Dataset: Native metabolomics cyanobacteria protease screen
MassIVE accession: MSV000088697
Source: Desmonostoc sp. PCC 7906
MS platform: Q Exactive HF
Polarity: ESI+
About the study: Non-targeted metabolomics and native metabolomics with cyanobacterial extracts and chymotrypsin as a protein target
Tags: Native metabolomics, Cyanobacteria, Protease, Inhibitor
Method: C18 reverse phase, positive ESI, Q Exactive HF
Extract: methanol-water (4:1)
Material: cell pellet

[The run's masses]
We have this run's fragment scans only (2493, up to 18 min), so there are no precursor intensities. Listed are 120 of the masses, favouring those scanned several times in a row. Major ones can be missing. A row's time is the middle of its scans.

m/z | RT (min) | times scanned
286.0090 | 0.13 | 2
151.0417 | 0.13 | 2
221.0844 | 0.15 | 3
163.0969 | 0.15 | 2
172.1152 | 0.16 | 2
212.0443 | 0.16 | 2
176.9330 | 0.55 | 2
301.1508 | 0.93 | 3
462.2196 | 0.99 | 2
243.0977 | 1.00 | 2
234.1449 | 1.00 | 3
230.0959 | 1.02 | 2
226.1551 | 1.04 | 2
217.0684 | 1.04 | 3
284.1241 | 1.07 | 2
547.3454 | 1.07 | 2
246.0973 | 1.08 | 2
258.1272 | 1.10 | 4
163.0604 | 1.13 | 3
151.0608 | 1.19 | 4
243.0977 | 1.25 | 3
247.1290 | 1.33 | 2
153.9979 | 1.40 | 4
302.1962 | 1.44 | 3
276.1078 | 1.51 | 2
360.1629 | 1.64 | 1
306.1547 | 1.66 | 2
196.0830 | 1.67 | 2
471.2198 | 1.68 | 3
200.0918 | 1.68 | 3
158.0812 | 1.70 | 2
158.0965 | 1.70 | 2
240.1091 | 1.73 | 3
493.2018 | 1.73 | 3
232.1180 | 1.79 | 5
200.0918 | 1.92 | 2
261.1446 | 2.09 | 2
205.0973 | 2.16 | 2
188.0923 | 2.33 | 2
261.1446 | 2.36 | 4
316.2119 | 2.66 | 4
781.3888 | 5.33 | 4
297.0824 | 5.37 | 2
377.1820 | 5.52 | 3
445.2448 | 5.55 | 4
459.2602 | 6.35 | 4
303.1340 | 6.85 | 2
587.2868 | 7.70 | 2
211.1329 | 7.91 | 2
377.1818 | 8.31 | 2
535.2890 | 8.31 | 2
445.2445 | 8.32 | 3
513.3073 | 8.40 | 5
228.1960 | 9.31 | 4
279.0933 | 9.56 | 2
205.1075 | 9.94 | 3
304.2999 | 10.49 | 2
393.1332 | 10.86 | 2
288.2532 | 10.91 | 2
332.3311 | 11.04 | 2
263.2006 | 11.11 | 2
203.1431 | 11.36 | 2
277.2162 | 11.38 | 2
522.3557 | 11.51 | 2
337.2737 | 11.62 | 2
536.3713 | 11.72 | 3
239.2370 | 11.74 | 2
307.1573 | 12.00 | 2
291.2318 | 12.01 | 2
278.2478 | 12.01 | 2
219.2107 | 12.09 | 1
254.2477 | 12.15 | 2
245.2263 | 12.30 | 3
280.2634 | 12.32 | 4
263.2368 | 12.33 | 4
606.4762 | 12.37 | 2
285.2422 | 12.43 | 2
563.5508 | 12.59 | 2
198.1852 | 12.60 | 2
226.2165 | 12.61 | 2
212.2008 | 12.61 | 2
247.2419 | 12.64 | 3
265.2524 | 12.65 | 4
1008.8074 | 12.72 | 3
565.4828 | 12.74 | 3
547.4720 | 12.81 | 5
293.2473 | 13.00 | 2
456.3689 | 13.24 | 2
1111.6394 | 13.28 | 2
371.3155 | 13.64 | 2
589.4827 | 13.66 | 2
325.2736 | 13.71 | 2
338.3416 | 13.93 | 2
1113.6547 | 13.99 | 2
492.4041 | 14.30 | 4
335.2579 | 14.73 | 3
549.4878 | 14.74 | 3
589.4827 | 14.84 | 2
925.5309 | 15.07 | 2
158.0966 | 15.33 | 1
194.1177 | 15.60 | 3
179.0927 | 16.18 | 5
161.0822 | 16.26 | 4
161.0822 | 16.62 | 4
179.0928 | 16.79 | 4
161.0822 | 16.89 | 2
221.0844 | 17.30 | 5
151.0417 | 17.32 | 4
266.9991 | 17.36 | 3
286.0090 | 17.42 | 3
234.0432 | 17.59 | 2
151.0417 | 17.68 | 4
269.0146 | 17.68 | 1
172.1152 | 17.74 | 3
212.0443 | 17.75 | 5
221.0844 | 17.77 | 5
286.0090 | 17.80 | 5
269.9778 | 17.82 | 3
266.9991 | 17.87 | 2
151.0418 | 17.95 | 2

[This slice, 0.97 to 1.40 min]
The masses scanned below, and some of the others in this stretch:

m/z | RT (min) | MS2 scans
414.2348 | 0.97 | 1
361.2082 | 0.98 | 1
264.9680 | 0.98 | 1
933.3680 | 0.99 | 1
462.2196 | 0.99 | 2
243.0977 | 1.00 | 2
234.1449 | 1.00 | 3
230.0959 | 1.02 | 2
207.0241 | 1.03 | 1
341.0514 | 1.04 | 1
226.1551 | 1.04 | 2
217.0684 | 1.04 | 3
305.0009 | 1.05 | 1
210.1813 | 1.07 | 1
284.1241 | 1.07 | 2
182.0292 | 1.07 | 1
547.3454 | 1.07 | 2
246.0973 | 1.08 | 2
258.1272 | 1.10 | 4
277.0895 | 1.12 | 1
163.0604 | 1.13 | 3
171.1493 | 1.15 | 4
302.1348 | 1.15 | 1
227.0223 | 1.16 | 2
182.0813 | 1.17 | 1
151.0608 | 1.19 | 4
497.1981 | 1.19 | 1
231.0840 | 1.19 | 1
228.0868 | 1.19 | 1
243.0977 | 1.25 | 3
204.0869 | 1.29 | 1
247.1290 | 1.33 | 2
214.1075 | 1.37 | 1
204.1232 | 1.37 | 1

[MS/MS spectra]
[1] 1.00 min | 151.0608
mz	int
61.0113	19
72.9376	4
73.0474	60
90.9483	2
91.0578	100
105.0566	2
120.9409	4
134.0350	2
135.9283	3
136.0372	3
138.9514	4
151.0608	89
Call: Best ion formula, uncertain: C6H15S2+. Estimated probability 0.59.
Peak formulas, by exact mass:
- 61.0113 C2H5S+ (loss of C4H10S)
- 91.0578 C4H11S+ (loss of C2H4S)
- 151.0608 C6H15S2+ (precursor)
Possible structures for C6H15S2 [M]+ (probability):
- CCC[S+](C)CCS (in silico) (0.17)
- not listed (0.83)

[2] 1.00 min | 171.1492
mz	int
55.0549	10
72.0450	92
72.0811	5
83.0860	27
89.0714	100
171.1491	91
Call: C9H19N2O+; most likely C9H18N2O as [M+H]+. No structure assigned. Estimated probability 0.90.
Peak formulas, by exact mass:
- 55.0549 C4H7+
- 72.0450 C3H6NO+ (loss of C6H13N)
- 72.0811 C4H10N+ (loss of C5H9NO)
- 83.0860 C6H11+ (loss of C3H8N2O)
- 89.0714 C3H9N2O+ (loss of C6H10)
- 171.1491 C9H19N2O+ (precursor)
Possible structures for C9H18N2O [M+H]+ (probability):
- 3-Cyclohexyl-1,1-dimethylurea, CN(C)C(=O)NC1CCCCC1 (0.28)
- not listed (0.72)

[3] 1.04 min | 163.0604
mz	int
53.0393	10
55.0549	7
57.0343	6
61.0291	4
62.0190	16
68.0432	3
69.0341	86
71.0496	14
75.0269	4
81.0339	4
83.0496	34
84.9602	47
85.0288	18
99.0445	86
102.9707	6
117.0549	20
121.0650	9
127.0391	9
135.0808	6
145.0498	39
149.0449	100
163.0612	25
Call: Ion formula C6H11O5+; adduct and structure open. Estimated probability 0.99.
Peak formulas, by exact mass:
- 53.0393 C4H5+
- 55.0549 C4H7+
- 57.0343 C3H5O+
- 61.0291 C2H5O2+
- 69.0341 C4H5O+ (loss of C2H6O4)
- 71.0496 C4H7O+ (loss of C2H4O4)
- 81.0339 C5H5O+
- 83.0496 C5H7O+ (loss of CH4O4)
- 85.0288 C4H5O2+ (loss of C2H6O3)
- 99.0445 C5H7O2+ (loss of CH2O2 + H2O)
- 117.0549 C5H9O3+ (loss of CH2O2)
- 127.0391 C6H7O3+ (loss of 2 H2O)
- 145.0498 C6H9O4+ (loss of H2O)
- 149.0449 C5H9O5+ (loss of CH2)
- 163.0612 C6H11O5+ (precursor)

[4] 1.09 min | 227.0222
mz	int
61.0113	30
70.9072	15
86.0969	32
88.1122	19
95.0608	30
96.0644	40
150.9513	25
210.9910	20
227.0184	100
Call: Reads as inorganic or metal-containing ion. A better scan would help confirm this. Estimated probability 0.78.

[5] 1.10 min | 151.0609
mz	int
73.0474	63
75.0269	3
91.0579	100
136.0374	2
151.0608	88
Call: Best ion formula, uncertain: C6H15S2+. Estimated probability 0.65.
Peak formulas, by exact mass:
- 91.0579 C4H11S+ (loss of C2H4S)
- 151.0608 C6H15S2+ (precursor)
Possible structures for C6H15S2 [M]+ (probability):
- CC[S+](CC)CCS (in silico) (0.20)
- not listed (0.80)

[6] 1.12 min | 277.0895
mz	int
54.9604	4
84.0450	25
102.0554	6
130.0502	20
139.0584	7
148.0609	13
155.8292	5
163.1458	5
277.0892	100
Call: Ion formula C9H18NaO8+; adduct and structure open. This ion alone may not settle the call.

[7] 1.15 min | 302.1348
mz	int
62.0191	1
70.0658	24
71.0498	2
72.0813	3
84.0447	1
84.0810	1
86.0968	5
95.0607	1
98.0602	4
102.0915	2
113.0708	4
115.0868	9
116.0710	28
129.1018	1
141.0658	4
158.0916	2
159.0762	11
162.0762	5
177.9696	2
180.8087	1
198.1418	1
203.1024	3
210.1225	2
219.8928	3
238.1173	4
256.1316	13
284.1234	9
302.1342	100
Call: C12H20N3O6+; most likely C12H19N3O6 as [M+H]+. No structure assigned. Estimated probability 0.88.
Peak formulas, by exact mass:
- 70.0658 C4H8N+
- 71.0498 C4H7O+
- 72.0813 C4H10N+
- 84.0447 C4H6NO+
- 84.0810 C5H10N+
- 86.0968 C5H12N+
- 95.0607 C5H7N2+
- 98.0602 C5H8NO+
- 102.0915 C5H12NO+
- 113.0708 C5H9N2O+
- 115.0868 C5H11N2O+
- 116.0710 C5H10NO2+
- 129.1018 C6H13N2O+
- 141.0658 C6H9N2O2+
- 159.0762 C6H11N2O3+
- 162.0762 C6H12NO4+
- 203.1024 C8H15N2O4+ (loss of C4H5NO2)
- 302.1342 C12H20N3O6+ (precursor)
Possible structures for C12H19N3O6 [M+H]+ (probability):
- Gly-Glu-Pro, NCC(=O)NC(CCC(=O)O)C(=O)N1CCCC1C(=O)O (0.09)
- Ala-Asp-Pro, CC(N)C(=O)NC(CC(=O)O)C(=O)N1CCCC1C(=O)O (0.07)
- Asp-Ala-Pro, CC(NC(=O)C(N)CC(=O)O)C(=O)N1CCCC1C(=O)O (0.06)
- CC(NC=O)C(=O)NC(CO)C(=O)N1CCCC1C(=O)O (in silico) (0.03)
- not listed (0.75)

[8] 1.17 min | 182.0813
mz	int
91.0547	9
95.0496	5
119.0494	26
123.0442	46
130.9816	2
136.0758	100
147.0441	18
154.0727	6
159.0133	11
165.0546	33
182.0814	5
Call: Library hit: Tyrosine; C9H11NO3; [M+H]+; NC(Cc1ccc(O)cc1)C(=O)O. Class: Organic acids and derivatives / Carboxylic acids and derivatives.
Peak formulas, by exact mass:
- 91.0547 C7H7+ (loss of C2H5NO3)
- 95.0496 C6H7O+ (loss of C3H5NO2)
- 119.0494 C8H7O+ (loss of CH5NO2)
- 123.0442 C7H7O2+ (loss of C2H5NO)
- 136.0758 C8H10NO+ (loss of CH2O2)
- 147.0441 C9H7O2+ (loss of H2O + NH3)
- 165.0546 C9H9O3+ (loss of NH3)
- 182.0814 C9H12NO3+ (precursor)

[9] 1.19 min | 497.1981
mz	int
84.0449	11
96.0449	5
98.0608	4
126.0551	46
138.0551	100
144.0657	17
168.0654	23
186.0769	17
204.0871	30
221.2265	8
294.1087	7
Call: (NAG)(NAM)-None, C19H32N2O13, [M+H]+, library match (level 2). SMILES CC(=O)NC1C(OC2C(CO)OC(O)C(NC(C)=O)C2OC(C)C(=O)O)OC(CO)C(O)C1O Isomers are not excluded. Compound class: Organooxygen compounds.
Peak formulas, by exact mass:
- 84.0449 C4H6NO+
- 98.0608 C5H8NO+
- 126.0551 C6H8NO2+
- 138.0551 C7H8NO2+
- 144.0657 C6H10NO3+
- 168.0654 C8H10NO3+
- 186.0769 C8H12NO4+
- 204.0871 C8H14NO5+ HexNAc oxonium

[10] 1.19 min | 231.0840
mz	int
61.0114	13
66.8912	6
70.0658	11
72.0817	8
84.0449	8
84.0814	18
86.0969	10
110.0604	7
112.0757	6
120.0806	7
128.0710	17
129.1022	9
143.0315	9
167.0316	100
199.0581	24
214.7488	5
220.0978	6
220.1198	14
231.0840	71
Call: Neutral losses: CH4O to 199.0581. By mass alone: 128.0710 C6H10NO2+, 112.0757 C6H10NO+, 110.0604 C6H8NO+, 84.0814 C5H10N+, 84.0449 C4H6NO+, 70.0658 C4H8N+. Often a marker: 84.0814 (lysine or pipecolate immonium); isomers are possible.

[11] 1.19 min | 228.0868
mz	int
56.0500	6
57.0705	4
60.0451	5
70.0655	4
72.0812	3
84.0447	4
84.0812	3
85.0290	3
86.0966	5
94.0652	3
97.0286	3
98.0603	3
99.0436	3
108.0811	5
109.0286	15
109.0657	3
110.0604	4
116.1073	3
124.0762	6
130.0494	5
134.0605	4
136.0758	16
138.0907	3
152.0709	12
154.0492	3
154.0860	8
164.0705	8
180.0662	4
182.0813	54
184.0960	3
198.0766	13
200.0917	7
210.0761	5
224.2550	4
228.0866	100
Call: Ion formula C10H14NO5+; adduct and structure open. Estimated probability 0.99. Class: Carboxylic acids and derivatives.
Peak formulas, by exact mass:
- 56.0500 C3H6N+
- 57.0705 C4H9+
- 60.0451 C2H6NO+
- 70.0655 C4H8N+
- 72.0812 C4H10N+
- 84.0447 C4H6NO+
- 84.0812 C5H10N+
- 85.0290 C4H5O2+
- 94.0652 C6H8N+
- 97.0286 C5H5O2+
- 98.0603 C5H8NO+
- 99.0436 C5H7O2+
- 108.0811 C7H10N+
- 109.0286 C6H5O2+
- 109.0657 C7H9O+
- 110.0604 C6H8NO+
- 124.0762 C7H10NO+
- 130.0494 C5H8NO3+ (loss of C5H6O2)
- 134.0605 C8H8NO+ (loss of C2H6O4)
- 136.0758 C8H10NO+ (loss of C2H4O4)
- 152.0709 C8H10NO2+ (loss of C2H4O3)
- 154.0860 C8H12NO2+ (loss of C2H2O3)
- 164.0705 C9H10NO2+ (loss of CH2O2 + H2O)
- 180.0662 C9H10NO3+ (loss of CH4O2)
- 182.0813 C9H12NO3+ (loss of CH2O2)
- 198.0766 C9H12NO4+ (loss of CH2O)
- 200.0917 C9H14NO4+ (loss of CO)
- 210.0761 C10H12NO4+ (loss of H2O)
- 228.0866 C10H14NO5+ (precursor)

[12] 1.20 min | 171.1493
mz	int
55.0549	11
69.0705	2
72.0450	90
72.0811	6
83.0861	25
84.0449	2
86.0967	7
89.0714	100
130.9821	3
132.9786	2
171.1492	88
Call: C9H19N2O+; most likely C9H18N2O as [M+H]+. No structure assigned. Estimated probability 0.89.
Peak formulas, by exact mass:
- 55.0549 C4H7+
- 72.0450 C3H6NO+ (loss of C6H13N)
- 72.0811 C4H10N+ (loss of C5H9NO)
- 83.0861 C6H11+ (loss of C3H8N2O)
- 86.0967 C5H12N+ (loss of C4H7NO)
- 89.0714 C3H9N2O+ (loss of C6H10)
- 171.1492 C9H19N2O+ (precursor)
Possible structures for C9H18N2O [M+H]+ (probability):
- 3-Cyclohexyl-1,1-dimethylurea, CN(C)C(=O)NC1CCCCC1 (0.28)
- not listed (0.72)

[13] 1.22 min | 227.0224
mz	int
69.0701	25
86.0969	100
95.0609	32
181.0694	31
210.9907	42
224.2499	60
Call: Reads as inorganic or metal-containing ion. A better scan would help confirm this. Estimated probability 0.78.

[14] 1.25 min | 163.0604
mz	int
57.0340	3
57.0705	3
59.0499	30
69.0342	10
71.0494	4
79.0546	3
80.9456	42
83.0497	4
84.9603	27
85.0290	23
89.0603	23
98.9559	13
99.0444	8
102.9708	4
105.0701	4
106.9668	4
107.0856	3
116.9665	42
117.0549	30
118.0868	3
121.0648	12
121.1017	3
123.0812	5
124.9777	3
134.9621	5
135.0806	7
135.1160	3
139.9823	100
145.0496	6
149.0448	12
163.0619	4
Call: Best ion formula, uncertain: C6H11O5+. Some main peaks are unassigned, so the spectrum may be mixed.

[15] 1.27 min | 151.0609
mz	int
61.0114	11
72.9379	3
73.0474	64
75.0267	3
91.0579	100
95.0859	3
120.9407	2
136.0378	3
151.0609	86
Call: Best ion formula, uncertain: C6H15S2+. Estimated probability 0.65.
Peak formulas, by exact mass:
- 61.0114 C2H5S+ (loss of C4H10S)
- 91.0579 C4H11S+ (loss of C2H4S)
- 151.0609 C6H15S2+ (precursor)
Possible structures for C6H15S2 [M]+ (probability):
- CC[S+](CC)CCS (in silico) (0.20)
- not listed (0.80)

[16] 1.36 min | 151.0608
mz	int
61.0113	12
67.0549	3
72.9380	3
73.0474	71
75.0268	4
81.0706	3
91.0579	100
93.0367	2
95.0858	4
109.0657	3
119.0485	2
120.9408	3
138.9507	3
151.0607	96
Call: Best ion formula, uncertain: C6H15S2+. Estimated probability 0.59.
Peak formulas, by exact mass:
- 61.0113 C2H5S+ (loss of C4H10S)
- 75.0268 C3H7S+ (loss of C3H8S)
- 91.0579 C4H11S+ (loss of C2H4S)
- 151.0607 C6H15S2+ (precursor)
Possible structures for C6H15S2 [M]+ (probability):
- CCC[S+](C)CCS (in silico) (0.17)
- not listed (0.83)

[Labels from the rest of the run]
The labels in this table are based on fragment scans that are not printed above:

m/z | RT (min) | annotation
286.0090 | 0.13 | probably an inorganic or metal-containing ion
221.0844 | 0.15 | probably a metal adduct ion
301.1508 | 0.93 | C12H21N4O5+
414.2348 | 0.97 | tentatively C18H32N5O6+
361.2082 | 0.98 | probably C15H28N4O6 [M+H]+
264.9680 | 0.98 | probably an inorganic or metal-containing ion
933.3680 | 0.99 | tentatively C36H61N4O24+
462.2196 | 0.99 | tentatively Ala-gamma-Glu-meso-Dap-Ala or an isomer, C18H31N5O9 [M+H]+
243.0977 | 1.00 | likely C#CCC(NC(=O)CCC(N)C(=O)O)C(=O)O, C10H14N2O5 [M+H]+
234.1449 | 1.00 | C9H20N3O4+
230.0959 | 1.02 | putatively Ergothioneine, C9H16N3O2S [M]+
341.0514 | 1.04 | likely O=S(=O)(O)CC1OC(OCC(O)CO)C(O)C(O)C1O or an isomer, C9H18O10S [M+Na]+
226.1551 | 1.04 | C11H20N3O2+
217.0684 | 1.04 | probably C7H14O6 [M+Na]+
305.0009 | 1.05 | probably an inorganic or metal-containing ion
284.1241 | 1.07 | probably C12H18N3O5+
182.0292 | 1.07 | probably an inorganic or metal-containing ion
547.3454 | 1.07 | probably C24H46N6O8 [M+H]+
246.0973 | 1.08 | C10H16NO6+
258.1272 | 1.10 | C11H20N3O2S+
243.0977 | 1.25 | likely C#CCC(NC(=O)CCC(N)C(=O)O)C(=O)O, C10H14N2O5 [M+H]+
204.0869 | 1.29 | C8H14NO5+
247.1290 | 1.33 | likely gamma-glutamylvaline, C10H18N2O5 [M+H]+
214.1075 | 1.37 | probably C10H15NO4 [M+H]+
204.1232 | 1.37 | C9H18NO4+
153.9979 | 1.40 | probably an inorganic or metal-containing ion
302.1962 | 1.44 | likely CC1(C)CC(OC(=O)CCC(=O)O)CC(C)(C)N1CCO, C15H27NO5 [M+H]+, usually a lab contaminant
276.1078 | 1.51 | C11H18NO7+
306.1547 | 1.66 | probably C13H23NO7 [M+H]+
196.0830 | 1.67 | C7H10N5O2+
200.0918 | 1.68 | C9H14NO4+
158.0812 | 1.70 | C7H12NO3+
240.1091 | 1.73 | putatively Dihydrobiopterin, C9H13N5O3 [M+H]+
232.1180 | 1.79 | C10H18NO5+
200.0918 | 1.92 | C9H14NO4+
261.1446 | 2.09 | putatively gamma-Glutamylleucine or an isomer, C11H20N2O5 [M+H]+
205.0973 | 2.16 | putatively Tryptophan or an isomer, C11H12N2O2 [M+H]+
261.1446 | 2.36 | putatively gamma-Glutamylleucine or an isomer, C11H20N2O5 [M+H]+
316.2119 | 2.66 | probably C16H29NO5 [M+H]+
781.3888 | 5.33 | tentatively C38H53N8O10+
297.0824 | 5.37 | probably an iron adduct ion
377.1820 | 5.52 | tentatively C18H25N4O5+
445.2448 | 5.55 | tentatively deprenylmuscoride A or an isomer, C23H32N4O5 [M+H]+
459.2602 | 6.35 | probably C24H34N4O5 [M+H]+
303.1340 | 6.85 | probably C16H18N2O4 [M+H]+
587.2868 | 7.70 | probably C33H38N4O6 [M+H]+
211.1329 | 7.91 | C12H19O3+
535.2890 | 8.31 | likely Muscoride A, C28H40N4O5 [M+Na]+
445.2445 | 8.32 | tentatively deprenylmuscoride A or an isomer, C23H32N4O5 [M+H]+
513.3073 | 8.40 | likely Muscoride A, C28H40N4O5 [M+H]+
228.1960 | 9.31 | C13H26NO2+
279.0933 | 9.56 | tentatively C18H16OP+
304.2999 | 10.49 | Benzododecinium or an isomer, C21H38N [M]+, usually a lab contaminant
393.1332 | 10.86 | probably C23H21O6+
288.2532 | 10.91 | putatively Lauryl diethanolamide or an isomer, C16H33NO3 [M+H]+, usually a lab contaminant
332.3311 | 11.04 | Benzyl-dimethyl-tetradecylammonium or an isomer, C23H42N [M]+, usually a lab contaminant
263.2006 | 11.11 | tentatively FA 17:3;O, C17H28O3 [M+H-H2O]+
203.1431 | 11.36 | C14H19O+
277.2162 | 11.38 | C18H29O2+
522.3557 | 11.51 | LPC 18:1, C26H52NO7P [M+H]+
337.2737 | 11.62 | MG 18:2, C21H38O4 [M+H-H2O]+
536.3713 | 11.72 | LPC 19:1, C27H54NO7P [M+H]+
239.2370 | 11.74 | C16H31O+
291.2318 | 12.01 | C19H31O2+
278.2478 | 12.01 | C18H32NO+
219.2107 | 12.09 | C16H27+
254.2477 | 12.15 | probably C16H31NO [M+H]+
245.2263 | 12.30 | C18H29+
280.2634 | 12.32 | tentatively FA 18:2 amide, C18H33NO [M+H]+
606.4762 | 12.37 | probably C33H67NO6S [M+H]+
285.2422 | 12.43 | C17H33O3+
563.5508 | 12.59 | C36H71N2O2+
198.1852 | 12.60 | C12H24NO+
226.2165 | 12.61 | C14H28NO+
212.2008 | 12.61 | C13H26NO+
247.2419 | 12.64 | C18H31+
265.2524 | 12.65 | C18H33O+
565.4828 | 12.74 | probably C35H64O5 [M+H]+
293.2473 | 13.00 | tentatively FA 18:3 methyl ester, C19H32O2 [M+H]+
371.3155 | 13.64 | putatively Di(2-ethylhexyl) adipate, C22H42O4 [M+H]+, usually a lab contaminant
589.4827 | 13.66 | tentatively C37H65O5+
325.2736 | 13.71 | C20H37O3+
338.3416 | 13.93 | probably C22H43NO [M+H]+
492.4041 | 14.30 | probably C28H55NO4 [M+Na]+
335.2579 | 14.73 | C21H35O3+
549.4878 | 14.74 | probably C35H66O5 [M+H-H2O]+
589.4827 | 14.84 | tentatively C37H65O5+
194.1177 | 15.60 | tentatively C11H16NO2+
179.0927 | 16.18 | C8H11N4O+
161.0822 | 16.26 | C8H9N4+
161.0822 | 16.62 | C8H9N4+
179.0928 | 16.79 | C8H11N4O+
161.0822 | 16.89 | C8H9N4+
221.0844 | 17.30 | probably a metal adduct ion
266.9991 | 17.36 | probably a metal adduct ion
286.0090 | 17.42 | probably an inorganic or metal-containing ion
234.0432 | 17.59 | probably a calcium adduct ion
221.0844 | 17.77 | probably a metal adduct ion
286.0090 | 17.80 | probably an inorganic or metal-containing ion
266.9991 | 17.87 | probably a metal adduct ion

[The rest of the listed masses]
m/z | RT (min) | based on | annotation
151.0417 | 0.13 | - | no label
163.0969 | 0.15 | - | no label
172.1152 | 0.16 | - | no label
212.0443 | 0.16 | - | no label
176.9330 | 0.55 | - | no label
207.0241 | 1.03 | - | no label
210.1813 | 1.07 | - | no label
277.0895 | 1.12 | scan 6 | probably C9H18NaO8+
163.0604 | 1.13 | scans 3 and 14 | C6H11O5+
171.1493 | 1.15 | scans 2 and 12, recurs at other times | probably C9H18N2O [M+H]+ (perhaps background, or a peak's tail)
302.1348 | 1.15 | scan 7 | probably C12H19N3O6 [M+H]+
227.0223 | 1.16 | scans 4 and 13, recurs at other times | probably an inorganic or metal-containing ion (perhaps background, or a peak's tail)
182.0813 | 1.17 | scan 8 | putatively Tyrosine, C9H11NO3 [M+H]+
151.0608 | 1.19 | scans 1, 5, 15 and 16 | tentatively C6H15S2+
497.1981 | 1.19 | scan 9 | putatively (NAG)(NAM)-None, C19H32N2O13 [M+H]+
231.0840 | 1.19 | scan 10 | no label
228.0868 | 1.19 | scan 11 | C10H14NO5+
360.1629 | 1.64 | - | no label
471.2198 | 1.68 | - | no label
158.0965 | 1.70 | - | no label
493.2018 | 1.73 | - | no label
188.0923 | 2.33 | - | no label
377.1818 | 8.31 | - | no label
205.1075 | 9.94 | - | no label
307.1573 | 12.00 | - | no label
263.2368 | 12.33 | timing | probably [M+H-NH3]+ of the molecule that gives 280.2634 (tentatively FA 18:2 amide)
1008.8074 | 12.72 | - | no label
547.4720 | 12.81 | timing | probably [M+H-H2O]+ of the molecule that gives 565.4828 (C35H64O5)
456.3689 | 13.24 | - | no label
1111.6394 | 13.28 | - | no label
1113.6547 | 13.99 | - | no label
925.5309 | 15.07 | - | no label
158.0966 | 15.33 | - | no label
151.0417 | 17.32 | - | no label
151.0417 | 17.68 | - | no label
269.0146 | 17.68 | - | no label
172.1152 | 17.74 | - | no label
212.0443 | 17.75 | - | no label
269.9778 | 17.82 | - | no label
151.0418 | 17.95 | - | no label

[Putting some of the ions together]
- At 12.32 min, 2 masses probably come from one molecule, tentatively FA 18:2 amide (C18H33NO): 280.2634 [M+H]+ and 263.2368 [M+H-NH3]+.
- At 12.74 min, 2 masses probably come from one molecule, C35H64O5: 565.4828 [M+H]+ and 547.4720 [M+H-H2O]+.